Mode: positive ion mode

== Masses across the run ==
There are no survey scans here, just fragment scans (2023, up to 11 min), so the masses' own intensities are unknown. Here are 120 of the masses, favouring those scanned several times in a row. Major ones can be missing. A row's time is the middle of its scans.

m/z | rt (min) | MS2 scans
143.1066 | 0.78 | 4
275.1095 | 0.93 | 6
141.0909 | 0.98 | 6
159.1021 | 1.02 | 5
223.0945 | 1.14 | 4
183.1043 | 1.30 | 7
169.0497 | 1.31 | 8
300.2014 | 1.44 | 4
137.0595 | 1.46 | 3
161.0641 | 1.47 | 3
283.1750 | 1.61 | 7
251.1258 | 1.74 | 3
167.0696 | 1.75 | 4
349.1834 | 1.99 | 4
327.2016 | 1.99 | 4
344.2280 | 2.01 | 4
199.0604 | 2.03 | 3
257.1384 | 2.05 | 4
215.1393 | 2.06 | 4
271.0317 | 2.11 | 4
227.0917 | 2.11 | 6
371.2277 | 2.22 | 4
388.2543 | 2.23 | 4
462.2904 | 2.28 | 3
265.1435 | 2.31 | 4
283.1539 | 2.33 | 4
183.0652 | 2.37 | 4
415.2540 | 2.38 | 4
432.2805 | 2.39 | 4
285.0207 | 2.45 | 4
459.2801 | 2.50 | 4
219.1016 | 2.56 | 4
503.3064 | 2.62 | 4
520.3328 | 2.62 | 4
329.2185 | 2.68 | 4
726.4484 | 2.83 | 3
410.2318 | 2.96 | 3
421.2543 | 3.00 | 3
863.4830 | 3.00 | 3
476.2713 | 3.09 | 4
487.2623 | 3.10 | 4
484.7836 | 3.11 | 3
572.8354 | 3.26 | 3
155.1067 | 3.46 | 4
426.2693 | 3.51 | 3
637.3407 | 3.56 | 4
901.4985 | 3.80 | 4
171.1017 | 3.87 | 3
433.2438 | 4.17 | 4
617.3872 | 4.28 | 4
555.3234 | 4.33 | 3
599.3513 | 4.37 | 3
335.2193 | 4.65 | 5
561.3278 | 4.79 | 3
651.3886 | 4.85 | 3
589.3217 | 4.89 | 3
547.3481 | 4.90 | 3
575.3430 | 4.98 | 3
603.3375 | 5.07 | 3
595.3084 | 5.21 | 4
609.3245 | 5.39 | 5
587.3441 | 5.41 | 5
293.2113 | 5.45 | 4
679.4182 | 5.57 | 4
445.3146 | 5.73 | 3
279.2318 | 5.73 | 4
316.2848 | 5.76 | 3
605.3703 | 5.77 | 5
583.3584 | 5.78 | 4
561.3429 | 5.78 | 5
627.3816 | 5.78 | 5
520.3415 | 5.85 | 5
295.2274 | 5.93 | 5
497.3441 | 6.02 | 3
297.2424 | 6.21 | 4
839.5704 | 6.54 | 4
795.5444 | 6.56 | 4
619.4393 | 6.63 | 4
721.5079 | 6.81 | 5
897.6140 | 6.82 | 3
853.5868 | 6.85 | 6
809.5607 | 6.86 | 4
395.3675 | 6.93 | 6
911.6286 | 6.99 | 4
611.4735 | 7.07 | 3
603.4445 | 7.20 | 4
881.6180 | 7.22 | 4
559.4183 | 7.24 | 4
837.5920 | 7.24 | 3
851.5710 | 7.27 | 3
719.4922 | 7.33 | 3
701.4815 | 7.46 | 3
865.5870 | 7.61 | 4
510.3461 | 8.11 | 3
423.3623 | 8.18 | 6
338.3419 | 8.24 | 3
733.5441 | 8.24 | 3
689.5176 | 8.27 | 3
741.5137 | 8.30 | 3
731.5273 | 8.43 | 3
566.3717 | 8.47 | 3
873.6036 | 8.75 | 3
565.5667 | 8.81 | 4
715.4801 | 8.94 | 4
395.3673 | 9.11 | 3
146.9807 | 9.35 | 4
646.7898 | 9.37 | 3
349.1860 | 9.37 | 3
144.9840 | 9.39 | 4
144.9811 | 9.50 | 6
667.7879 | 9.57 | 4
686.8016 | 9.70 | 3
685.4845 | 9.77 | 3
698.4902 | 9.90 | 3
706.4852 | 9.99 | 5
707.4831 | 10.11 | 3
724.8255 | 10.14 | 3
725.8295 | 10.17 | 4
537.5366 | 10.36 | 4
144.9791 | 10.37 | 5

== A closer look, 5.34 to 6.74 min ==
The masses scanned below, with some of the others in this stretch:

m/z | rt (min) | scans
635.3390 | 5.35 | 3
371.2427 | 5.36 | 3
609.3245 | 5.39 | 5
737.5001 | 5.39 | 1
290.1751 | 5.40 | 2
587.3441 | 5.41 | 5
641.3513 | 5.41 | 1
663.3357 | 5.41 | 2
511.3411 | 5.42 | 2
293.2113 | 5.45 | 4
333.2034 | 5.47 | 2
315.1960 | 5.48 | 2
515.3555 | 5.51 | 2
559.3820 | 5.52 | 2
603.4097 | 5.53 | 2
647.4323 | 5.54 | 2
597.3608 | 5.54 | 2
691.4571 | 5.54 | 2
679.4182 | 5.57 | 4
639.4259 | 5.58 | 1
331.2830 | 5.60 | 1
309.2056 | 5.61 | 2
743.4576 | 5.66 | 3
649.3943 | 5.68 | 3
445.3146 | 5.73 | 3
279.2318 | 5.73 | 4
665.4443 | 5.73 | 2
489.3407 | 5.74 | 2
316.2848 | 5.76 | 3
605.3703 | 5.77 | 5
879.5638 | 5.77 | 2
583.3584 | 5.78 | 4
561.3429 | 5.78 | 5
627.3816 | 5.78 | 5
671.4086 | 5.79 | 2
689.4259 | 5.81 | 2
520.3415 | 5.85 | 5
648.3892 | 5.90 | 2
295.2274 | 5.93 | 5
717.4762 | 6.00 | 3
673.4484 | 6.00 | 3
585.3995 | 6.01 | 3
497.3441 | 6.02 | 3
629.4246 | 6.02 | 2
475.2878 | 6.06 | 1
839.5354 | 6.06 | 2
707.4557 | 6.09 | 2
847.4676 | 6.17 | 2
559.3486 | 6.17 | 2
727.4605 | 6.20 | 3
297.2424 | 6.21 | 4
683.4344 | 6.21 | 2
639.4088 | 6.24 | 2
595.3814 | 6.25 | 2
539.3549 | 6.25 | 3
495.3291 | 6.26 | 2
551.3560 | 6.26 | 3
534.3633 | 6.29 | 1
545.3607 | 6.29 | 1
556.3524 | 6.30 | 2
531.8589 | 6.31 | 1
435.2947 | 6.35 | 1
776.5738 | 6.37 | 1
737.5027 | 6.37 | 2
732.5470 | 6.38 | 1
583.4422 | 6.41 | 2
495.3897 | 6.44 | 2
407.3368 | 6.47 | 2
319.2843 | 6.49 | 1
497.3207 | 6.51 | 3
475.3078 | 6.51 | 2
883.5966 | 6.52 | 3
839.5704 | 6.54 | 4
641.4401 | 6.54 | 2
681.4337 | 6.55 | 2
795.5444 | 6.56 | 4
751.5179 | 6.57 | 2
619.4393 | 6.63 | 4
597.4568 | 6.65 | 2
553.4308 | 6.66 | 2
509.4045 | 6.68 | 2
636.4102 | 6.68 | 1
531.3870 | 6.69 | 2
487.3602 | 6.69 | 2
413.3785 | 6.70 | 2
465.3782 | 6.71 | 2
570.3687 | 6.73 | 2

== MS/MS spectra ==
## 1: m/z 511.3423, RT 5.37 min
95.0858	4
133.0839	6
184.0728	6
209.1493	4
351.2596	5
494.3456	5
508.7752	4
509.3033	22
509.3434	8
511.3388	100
Fragments with one fitting formula: 95.0858 C7H11+.

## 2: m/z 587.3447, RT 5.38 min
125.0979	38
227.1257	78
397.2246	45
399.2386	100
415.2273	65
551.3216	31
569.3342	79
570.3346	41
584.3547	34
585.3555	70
Ion formula probably C30H51O11+. A better scan would help confirm this.

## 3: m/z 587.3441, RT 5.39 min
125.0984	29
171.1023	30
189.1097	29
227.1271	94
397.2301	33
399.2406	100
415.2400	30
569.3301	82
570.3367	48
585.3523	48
Ion formula probably C30H51O11+. A better scan would help confirm this.

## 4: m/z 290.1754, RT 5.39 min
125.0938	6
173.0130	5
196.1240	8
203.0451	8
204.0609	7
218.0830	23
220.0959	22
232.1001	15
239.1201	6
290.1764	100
Ion formula probably C17H24NO3+.

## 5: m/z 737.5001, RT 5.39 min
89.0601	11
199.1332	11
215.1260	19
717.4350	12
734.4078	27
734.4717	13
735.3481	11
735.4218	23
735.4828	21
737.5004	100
Ion formula probably C36H74NaO13+. Another ion of the same compound would help confirm this.

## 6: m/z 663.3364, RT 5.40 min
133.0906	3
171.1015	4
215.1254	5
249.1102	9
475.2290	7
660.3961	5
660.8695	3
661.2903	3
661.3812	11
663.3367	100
Ion formula probably C33H52NaO12+. A better scan would help confirm this.

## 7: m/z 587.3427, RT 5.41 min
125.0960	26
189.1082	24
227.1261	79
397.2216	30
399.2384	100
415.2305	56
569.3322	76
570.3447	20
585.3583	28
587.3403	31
Ion formula probably C30H51O11+. A better scan would help confirm this.
Fragment ions:
  125.0960 = C8H13O+
  397.2216 = C21H33O7+ loss of C9H18O4
  399.2384 = C21H35O7+ loss of C9H16O4
  415.2305 = C21H35O8+ loss of C9H16O3
  569.3322 = C30H49O10+ loss of H2O
  587.3403 = C30H51O11+ (precursor)

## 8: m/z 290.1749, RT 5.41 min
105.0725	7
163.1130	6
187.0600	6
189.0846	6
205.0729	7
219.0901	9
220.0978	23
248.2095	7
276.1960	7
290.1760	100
Ion formula probably C17H24NO3+.

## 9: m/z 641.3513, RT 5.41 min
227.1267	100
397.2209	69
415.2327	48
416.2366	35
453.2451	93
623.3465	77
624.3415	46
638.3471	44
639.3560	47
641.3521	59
Unknown.

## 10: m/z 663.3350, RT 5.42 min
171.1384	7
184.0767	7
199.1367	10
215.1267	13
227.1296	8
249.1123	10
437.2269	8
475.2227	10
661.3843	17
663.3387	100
Fragments with one fitting formula: 171.1384 C10H19O2+.

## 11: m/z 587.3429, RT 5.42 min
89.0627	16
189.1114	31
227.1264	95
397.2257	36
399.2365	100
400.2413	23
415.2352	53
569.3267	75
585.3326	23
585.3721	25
Ion formula probably C30H51O11+. A better scan would help confirm this.

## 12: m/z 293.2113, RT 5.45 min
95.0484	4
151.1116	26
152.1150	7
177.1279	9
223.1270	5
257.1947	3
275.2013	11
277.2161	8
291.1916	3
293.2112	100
Ion formula C18H29O3+; adduct and structure open.
Fragment ions:
  95.0484 = C6H7O+ loss of C12H22O2
  151.1116 = C10H15O+ loss of C8H14O2
  177.1279 = C12H17O+ loss of C6H12O2
  275.2013 = C18H27O2+ loss of H2O
  293.2112 = C18H29O3+ (precursor)

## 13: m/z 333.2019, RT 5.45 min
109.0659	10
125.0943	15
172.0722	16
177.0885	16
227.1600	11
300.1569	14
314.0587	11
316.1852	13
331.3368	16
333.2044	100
Ion formula probably C18H30NaO4+. Another ion of the same compound would help confirm this.

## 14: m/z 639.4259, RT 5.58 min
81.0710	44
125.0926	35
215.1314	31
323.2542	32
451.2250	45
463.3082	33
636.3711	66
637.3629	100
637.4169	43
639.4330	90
Not annotated.

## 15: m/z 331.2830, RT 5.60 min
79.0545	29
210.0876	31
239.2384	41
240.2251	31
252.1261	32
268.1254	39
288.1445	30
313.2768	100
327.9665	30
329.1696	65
Ion formula probably C19H39O4+. A better scan would help confirm this.

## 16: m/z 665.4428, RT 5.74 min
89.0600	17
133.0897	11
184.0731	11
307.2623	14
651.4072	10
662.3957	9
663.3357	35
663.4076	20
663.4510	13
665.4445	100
Fragments with one fitting formula: 89.0600 C4H9O2+. Possible markers: 89.0600 (polyethylene glycol unit).

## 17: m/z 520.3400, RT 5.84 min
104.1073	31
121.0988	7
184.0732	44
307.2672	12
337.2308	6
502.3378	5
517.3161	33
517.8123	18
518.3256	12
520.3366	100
Level 3: LPC 18:2 | C26H50NO7P | [M+H]+.
Fragment ions:
  104.1073 = C5H14NO+
  184.0732 = C5H15NO4P+
  520.3366 = C26H51NO7P+ (precursor)

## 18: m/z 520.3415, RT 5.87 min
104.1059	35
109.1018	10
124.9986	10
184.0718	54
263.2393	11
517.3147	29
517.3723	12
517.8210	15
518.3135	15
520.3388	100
[M+H]+ of LPC 18:2, C26H50NO7P (rule-based lipid annotation). The chain is known only by its carbons and double bonds.
Fragment ions:
  109.1018 = C8H13+
  520.3388 = C26H51NO7P+ (precursor)

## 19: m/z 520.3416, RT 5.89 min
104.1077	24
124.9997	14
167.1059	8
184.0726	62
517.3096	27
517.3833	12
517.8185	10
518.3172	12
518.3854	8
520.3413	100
LPC 18:2, C26H50NO7P, [M+H]+; lysophosphatidylcholine by its class-specific fragments.
Fragment ions:
  104.1077 = C5H14NO+
  124.9997 = C2H6O4P+
  167.1059 = C10H15O2+
  184.0726 = C5H15NO4P+
  520.3413 = C26H51NO7P+ (precursor)

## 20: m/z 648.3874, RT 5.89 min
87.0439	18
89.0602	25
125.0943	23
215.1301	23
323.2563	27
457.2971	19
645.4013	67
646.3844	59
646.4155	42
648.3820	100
Fragments with one fitting formula: 89.0602 C4H9O2+, 87.0439 C4H7O2+. Possible markers: 89.0602 (polyethylene glycol unit).

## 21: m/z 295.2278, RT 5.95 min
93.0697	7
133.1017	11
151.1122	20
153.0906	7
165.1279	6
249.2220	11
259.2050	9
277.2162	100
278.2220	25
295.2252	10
Ion formula C18H31O3+; adduct and structure open.
Fragment ions:
  93.0697 = C7H9+
  133.1017 = C10H13+ loss of C8H18O3
  151.1122 = C10H15O+ loss of C8H16O2
  153.0906 = C9H13O2+ loss of C9H18O
  165.1279 = C11H17O+ loss of C7H14O2
  249.2220 = C17H29O+ loss of CH2O2
  259.2050 = C18H27O+ loss of 2 H2O
  277.2162 = C18H29O2+ loss of H2O
  295.2252 = C18H31O3+ (precursor)

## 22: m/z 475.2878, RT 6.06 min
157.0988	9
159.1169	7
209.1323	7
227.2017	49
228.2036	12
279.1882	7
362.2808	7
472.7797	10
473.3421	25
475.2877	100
Fragments with one fitting formula: 159.1169 C12H15+.

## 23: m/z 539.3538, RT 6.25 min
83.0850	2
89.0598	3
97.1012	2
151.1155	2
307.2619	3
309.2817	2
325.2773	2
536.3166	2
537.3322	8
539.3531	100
Fragments with one fitting formula: 97.1012 C7H13+, 89.0598 C4H9O2+, 83.0850 C6H11+. Possible markers: 89.0598 (polyethylene glycol unit).

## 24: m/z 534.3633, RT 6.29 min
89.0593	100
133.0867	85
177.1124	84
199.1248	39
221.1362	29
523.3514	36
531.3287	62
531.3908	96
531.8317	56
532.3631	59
Fragments with one fitting formula: 89.0593 C4H9O2+. Possible markers: 89.0593 (polyethylene glycol unit).

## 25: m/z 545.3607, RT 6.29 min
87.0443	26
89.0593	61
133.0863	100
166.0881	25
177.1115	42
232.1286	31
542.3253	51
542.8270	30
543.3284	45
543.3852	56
Fragments with one fitting formula: 133.0863 C6H13O3+, 89.0593 C4H9O2+, 87.0443 C4H7O2+. Possible markers: 133.0863 (polyethylene glycol unit), 89.0593 (polyethylene glycol unit).

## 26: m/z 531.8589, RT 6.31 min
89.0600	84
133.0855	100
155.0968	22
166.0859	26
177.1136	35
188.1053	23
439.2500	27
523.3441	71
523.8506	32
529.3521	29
Fragments with one fitting formula: 89.0600 C4H9O2+. Possible markers: 89.0600 (polyethylene glycol unit).

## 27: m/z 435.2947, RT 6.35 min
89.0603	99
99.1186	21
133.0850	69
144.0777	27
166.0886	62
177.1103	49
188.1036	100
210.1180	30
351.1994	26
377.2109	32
Fragments with one fitting formula: 89.0603 C4H9O2+. Possible markers: 89.0603 (polyethylene glycol unit).

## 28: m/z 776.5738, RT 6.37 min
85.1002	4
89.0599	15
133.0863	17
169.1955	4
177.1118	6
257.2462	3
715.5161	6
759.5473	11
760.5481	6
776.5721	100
Ion C38H82NO14+, likely [M+NH4]+ of C38H78O14; structure open.
Fragment ions:
  85.1002 = C6H13+
  89.0599 = C4H9O2+
  133.0863 = C6H13O3+
  169.1955 = C12H25+
  177.1118 = C8H17O4+
  257.2462 = C16H33O2+
  759.5473 = C38H79O14+ loss of NH3
  776.5721 = C38H82NO14+ (precursor)
Structure candidates for C38H78O14 [M+NH4]+, most likely first:
  CCCCCCCCCCCCOCCOCCOCCOCCOCCOCCOCCOCCOCCOCCOCCOCCOCCO 51%
  not listed 49%

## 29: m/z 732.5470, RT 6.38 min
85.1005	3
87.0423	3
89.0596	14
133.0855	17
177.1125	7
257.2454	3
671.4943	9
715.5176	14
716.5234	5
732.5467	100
[M+NH4]+ of C36H74O13; a weak lead is CCCCCCCCCCCCOCCOCCOCCOCCOCCOCCOCCOCCOCCOCCOCCOCCO or something close to it. Likely class: Organooxygen compounds.
Fragment ions:
  85.1005 = C6H13+
  89.0596 = C4H9O2+
  133.0855 = C6H13O3+
  177.1125 = C8H17O4+
  671.4943 = C34H71O12+ loss of C2H7NO
  715.5176 = C36H75O13+ loss of NH3
  732.5467 = C36H78NO13+ (precursor)
Structure candidates for C36H74O13 [M+NH4]+, most likely first:
  CCCCCCCCCCCCOCCOCCOCCOCCOCCOCCOCCOCCOCCOCCOCCOCCO 42%
  not listed 58%

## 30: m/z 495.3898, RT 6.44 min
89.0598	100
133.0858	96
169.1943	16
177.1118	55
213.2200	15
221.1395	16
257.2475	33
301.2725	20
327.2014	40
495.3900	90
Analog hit: Laureth-5 | CCCCCCCCCCCCOCCOCCOCCOCCOCCO | [M+H]+ | delta +88.0524 | +C4H8O2. Ion C26H55O8+, neutral C26H54O8. Treat the relationship as a lead only.
Fragment ions:
  89.0598 = C4H9O2+
  133.0858 = C6H13O3+
  169.1943 = C12H25+
  177.1118 = C8H17O4+
  257.2475 = C16H33O2+
  327.2014 = C14H31O8+ loss of C12H24
  495.3900 = C26H55O8+ (precursor)

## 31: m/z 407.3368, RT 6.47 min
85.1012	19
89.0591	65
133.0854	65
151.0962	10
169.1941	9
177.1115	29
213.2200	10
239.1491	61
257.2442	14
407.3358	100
C22H46O6, [M+H]+: Laureth-5 or an isomer (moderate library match). CCCCCCCCCCCCOCCOCCOCCOCCOCCO The spectrum does not place double bonds or branches. (Organic oxygen compounds > Organooxygen compounds).
Fragment ions:
  85.1012 = C6H13+
  151.0962 = C6H15O4+
  169.1941 = C12H25+
  239.1491 = C10H23O6+ loss of C12H24
  407.3358 = C22H47O6+ (precursor)

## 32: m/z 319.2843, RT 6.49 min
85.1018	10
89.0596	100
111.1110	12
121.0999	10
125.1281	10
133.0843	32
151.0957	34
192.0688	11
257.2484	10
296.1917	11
[M+H]+ of C18H38O4; a weak lead is Triethylene Glycol Monododecyl Ether, CCCCCCCCCCCCOCCOCCOCCO or something close to it. Likely class: Organooxygen compounds.
Fragment ions:
  85.1018 = C6H13+
  151.0957 = C6H15O4+ loss of C12H24
  257.2484 = C16H33O2+ loss of C2H6O2
Structure candidates for C18H38O4 [M+H]+, most likely first:
  Triethylene Glycol Monododecyl Ether, CCCCCCCCCCCCOCCOCCOCCO 22%
  not listed 78%

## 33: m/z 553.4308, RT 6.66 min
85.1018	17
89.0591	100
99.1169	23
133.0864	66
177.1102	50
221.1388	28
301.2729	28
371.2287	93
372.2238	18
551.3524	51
Ion C29H61O9+, likely [M+H]+ of C29H60O9; structure open. Likely class: Organooxygen compounds.
Fragment ions:
  85.1018 = C6H13+
  89.0591 = C4H9O2+
  99.1169 = C7H15+
  133.0864 = C6H13O3+
  221.1388 = C10H21O5+
  301.2729 = C18H37O3+
  371.2287 = C16H35O9+ loss of C13H26

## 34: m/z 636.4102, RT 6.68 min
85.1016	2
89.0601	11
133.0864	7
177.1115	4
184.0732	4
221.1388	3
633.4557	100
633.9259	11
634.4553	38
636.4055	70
Fragments with one fitting formula: 133.0864 C6H13O3+, 89.0601 C4H9O2+.

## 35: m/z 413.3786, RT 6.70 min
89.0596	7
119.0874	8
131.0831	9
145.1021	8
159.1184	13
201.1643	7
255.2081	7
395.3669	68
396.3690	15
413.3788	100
Ion formula C29H49O+; adduct and structure open. Likely class: Steroids and steroid derivatives.
Fragment ions:
  201.1643 = C15H21+
  395.3669 = C29H47+ loss of H2O
  413.3788 = C29H49O+ (precursor)
Structure candidates for C29H48O [M+H]+, most likely first:
  CCC(C=CC(C)C1CCC2C3CC=C4CCCC(O)C4(C)C3CCC12C)C(C)C 19%
  CCC(=CCC(C)C1CCC2C3CC=C4CCCC(O)C4(C)C3CCC12C)C(C)C 14%
  CC(C)CCCC(C)C1CCC2C3=CC=C4CCC(O)CCC4(C)C(CCC21C)C3 3%
  not listed 64%

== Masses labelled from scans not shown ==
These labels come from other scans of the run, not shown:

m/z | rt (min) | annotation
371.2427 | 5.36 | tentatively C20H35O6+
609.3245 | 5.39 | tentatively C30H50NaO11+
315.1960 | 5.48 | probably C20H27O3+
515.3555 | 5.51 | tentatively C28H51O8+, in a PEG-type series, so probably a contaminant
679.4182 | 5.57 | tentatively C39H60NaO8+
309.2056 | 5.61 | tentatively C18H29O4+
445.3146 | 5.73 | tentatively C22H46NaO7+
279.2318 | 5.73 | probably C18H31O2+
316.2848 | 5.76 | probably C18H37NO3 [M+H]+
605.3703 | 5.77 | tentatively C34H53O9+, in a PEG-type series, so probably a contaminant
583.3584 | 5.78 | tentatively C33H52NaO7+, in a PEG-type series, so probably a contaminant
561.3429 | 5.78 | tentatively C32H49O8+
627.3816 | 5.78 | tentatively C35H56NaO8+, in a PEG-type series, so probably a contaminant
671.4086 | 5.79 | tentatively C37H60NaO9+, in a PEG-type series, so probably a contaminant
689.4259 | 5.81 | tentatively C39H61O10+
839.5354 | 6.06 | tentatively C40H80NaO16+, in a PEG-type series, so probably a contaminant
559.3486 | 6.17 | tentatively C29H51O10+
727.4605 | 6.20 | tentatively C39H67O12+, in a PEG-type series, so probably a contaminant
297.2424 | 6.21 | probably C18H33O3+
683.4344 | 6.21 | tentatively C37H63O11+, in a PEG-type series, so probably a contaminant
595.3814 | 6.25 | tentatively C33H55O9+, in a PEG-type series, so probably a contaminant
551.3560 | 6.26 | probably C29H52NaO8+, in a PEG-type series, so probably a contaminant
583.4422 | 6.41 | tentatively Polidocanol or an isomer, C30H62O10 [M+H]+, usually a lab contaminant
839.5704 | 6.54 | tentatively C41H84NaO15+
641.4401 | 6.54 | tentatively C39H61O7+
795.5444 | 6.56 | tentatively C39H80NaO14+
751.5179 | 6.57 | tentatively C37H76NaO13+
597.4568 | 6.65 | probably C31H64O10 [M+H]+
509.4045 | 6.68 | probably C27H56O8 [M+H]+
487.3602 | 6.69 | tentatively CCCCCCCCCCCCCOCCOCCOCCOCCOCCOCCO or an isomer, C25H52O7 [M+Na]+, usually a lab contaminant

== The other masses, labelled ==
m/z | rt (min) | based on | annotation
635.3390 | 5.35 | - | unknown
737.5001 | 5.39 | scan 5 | tentatively C36H74NaO13+
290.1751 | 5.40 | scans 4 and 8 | tentatively C17H24NO3+
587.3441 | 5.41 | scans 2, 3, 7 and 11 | tentatively C30H51O11+
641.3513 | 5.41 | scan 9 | unknown
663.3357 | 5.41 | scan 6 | tentatively C33H52NaO12+
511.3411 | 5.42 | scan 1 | unknown
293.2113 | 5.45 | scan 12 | C18H29O3+
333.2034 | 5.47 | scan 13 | tentatively C18H30NaO4+
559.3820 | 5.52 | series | likely a PEG-type polymer or detergent, one of a series with steps of C2H4O
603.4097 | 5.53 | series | likely a PEG-type polymer or detergent, one of a series with steps of C2H4O
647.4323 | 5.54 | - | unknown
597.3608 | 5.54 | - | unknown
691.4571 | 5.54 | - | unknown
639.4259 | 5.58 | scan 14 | unknown
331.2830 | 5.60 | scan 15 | tentatively C19H39O4+
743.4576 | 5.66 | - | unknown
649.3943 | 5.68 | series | likely a PEG-type polymer or detergent, one of a series with steps of C2H4O
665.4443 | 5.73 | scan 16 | unknown
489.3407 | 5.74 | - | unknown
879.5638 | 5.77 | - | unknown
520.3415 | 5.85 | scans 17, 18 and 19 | LPC 18:2, C26H50NO7P [M+H]+
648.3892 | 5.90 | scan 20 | unknown
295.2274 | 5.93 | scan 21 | C18H31O3+
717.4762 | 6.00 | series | likely a PEG-type polymer or detergent, one of a series with steps of C2H4O
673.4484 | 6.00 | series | likely a PEG-type polymer or detergent, one of a series with steps of C2H4O
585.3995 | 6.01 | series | likely a PEG-type polymer or detergent, one of a series with steps of C2H4O
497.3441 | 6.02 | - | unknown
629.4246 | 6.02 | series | likely a PEG-type polymer or detergent, one of a series with steps of C2H4O
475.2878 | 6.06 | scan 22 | unknown
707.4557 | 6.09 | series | likely a PEG-type polymer or detergent, one of a series with steps of C2H4O
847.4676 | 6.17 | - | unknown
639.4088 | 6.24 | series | likely a PEG-type polymer or detergent, one of a series with steps of C2H4O
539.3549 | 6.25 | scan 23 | unknown
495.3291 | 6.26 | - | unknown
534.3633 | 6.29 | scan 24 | unknown
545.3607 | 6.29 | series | likely a PEG-type polymer or detergent, one of a series with steps of C2H4O
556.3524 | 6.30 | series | likely a PEG-type polymer or detergent, one of a series with steps of C2H4O
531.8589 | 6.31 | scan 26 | unknown
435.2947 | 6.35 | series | likely a PEG-type polymer or detergent, one of a series with steps of C2H4O
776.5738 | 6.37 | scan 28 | probably C38H78O14 [M+NH4]+
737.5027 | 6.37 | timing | probably [M+Na]+ of the molecule that gives 732.5470 (C36H74O13), usually a lab contaminant
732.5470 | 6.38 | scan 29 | tentatively CCCCCCCCCCCCOCCOCCOCCOCCOCCOCCOCCOCCOCCOCCOCCOCCO or an isomer, C36H74O13 [M+NH4]+, usually a lab contaminant
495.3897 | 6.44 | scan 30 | probably C26H54O8 [M+H]+, in a PEG-type series, so probably a contaminant
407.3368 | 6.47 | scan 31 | tentatively Laureth-5 or an isomer, C22H46O6 [M+H]+, usually a lab contaminant
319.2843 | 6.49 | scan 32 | tentatively Triethylene Glycol Monododecyl Ether or an isomer, C18H38O4 [M+H]+, usually a lab contaminant
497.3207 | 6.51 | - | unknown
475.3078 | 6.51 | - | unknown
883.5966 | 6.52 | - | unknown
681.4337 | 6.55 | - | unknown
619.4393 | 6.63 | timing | probably [M+Na]+ of the molecule that gives 597.4568 (C31H64O10)
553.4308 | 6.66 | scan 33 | probably C29H60O9 [M+H]+
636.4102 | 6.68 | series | likely a PEG-type polymer or detergent, one of a series with steps of C2H4O
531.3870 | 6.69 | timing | probably [M+Na]+ of the molecule that gives 509.4045 (C27H56O8)
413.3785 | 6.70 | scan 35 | C29H49O+
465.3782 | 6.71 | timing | probably [M+H]+ of the molecule that gives 487.3602 (tentatively CCCCCCCCCCCCCOCCOCCOCCOCCOCCOCCO or an isomer), usually a lab contaminant
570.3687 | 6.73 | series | likely a PEG-type polymer or detergent, one of a series with steps of C2H4O

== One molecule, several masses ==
- At 6.38 min, 2 masses probably come from one molecule, tentatively CCCCCCCCCCCCOCCOCCOCCOCCOCCOCCOCCOCCOCCOCCOCCOCCO or an isomer (C36H74O13), usually a lab contaminant: 732.5470 [M+NH4]+ and 737.5027 [M+Na]+.
- At 6.65 min, 2 masses probably come from one molecule, C31H64O10: 597.4568 [M+H]+ and 619.4393 [M+Na]+.
- At 6.68 min, 2 masses probably come from one molecule, C27H56O8: 509.4045 [M+H]+ and 531.3870 [M+Na]+.
- At 6.69 min, 2 masses probably come from one molecule, tentatively CCCCCCCCCCCCCOCCOCCOCCOCCOCCOCCO or an isomer (C25H52O7), usually a lab contaminant: 487.3602 [M+Na]+ and 465.3782 [M+H]+.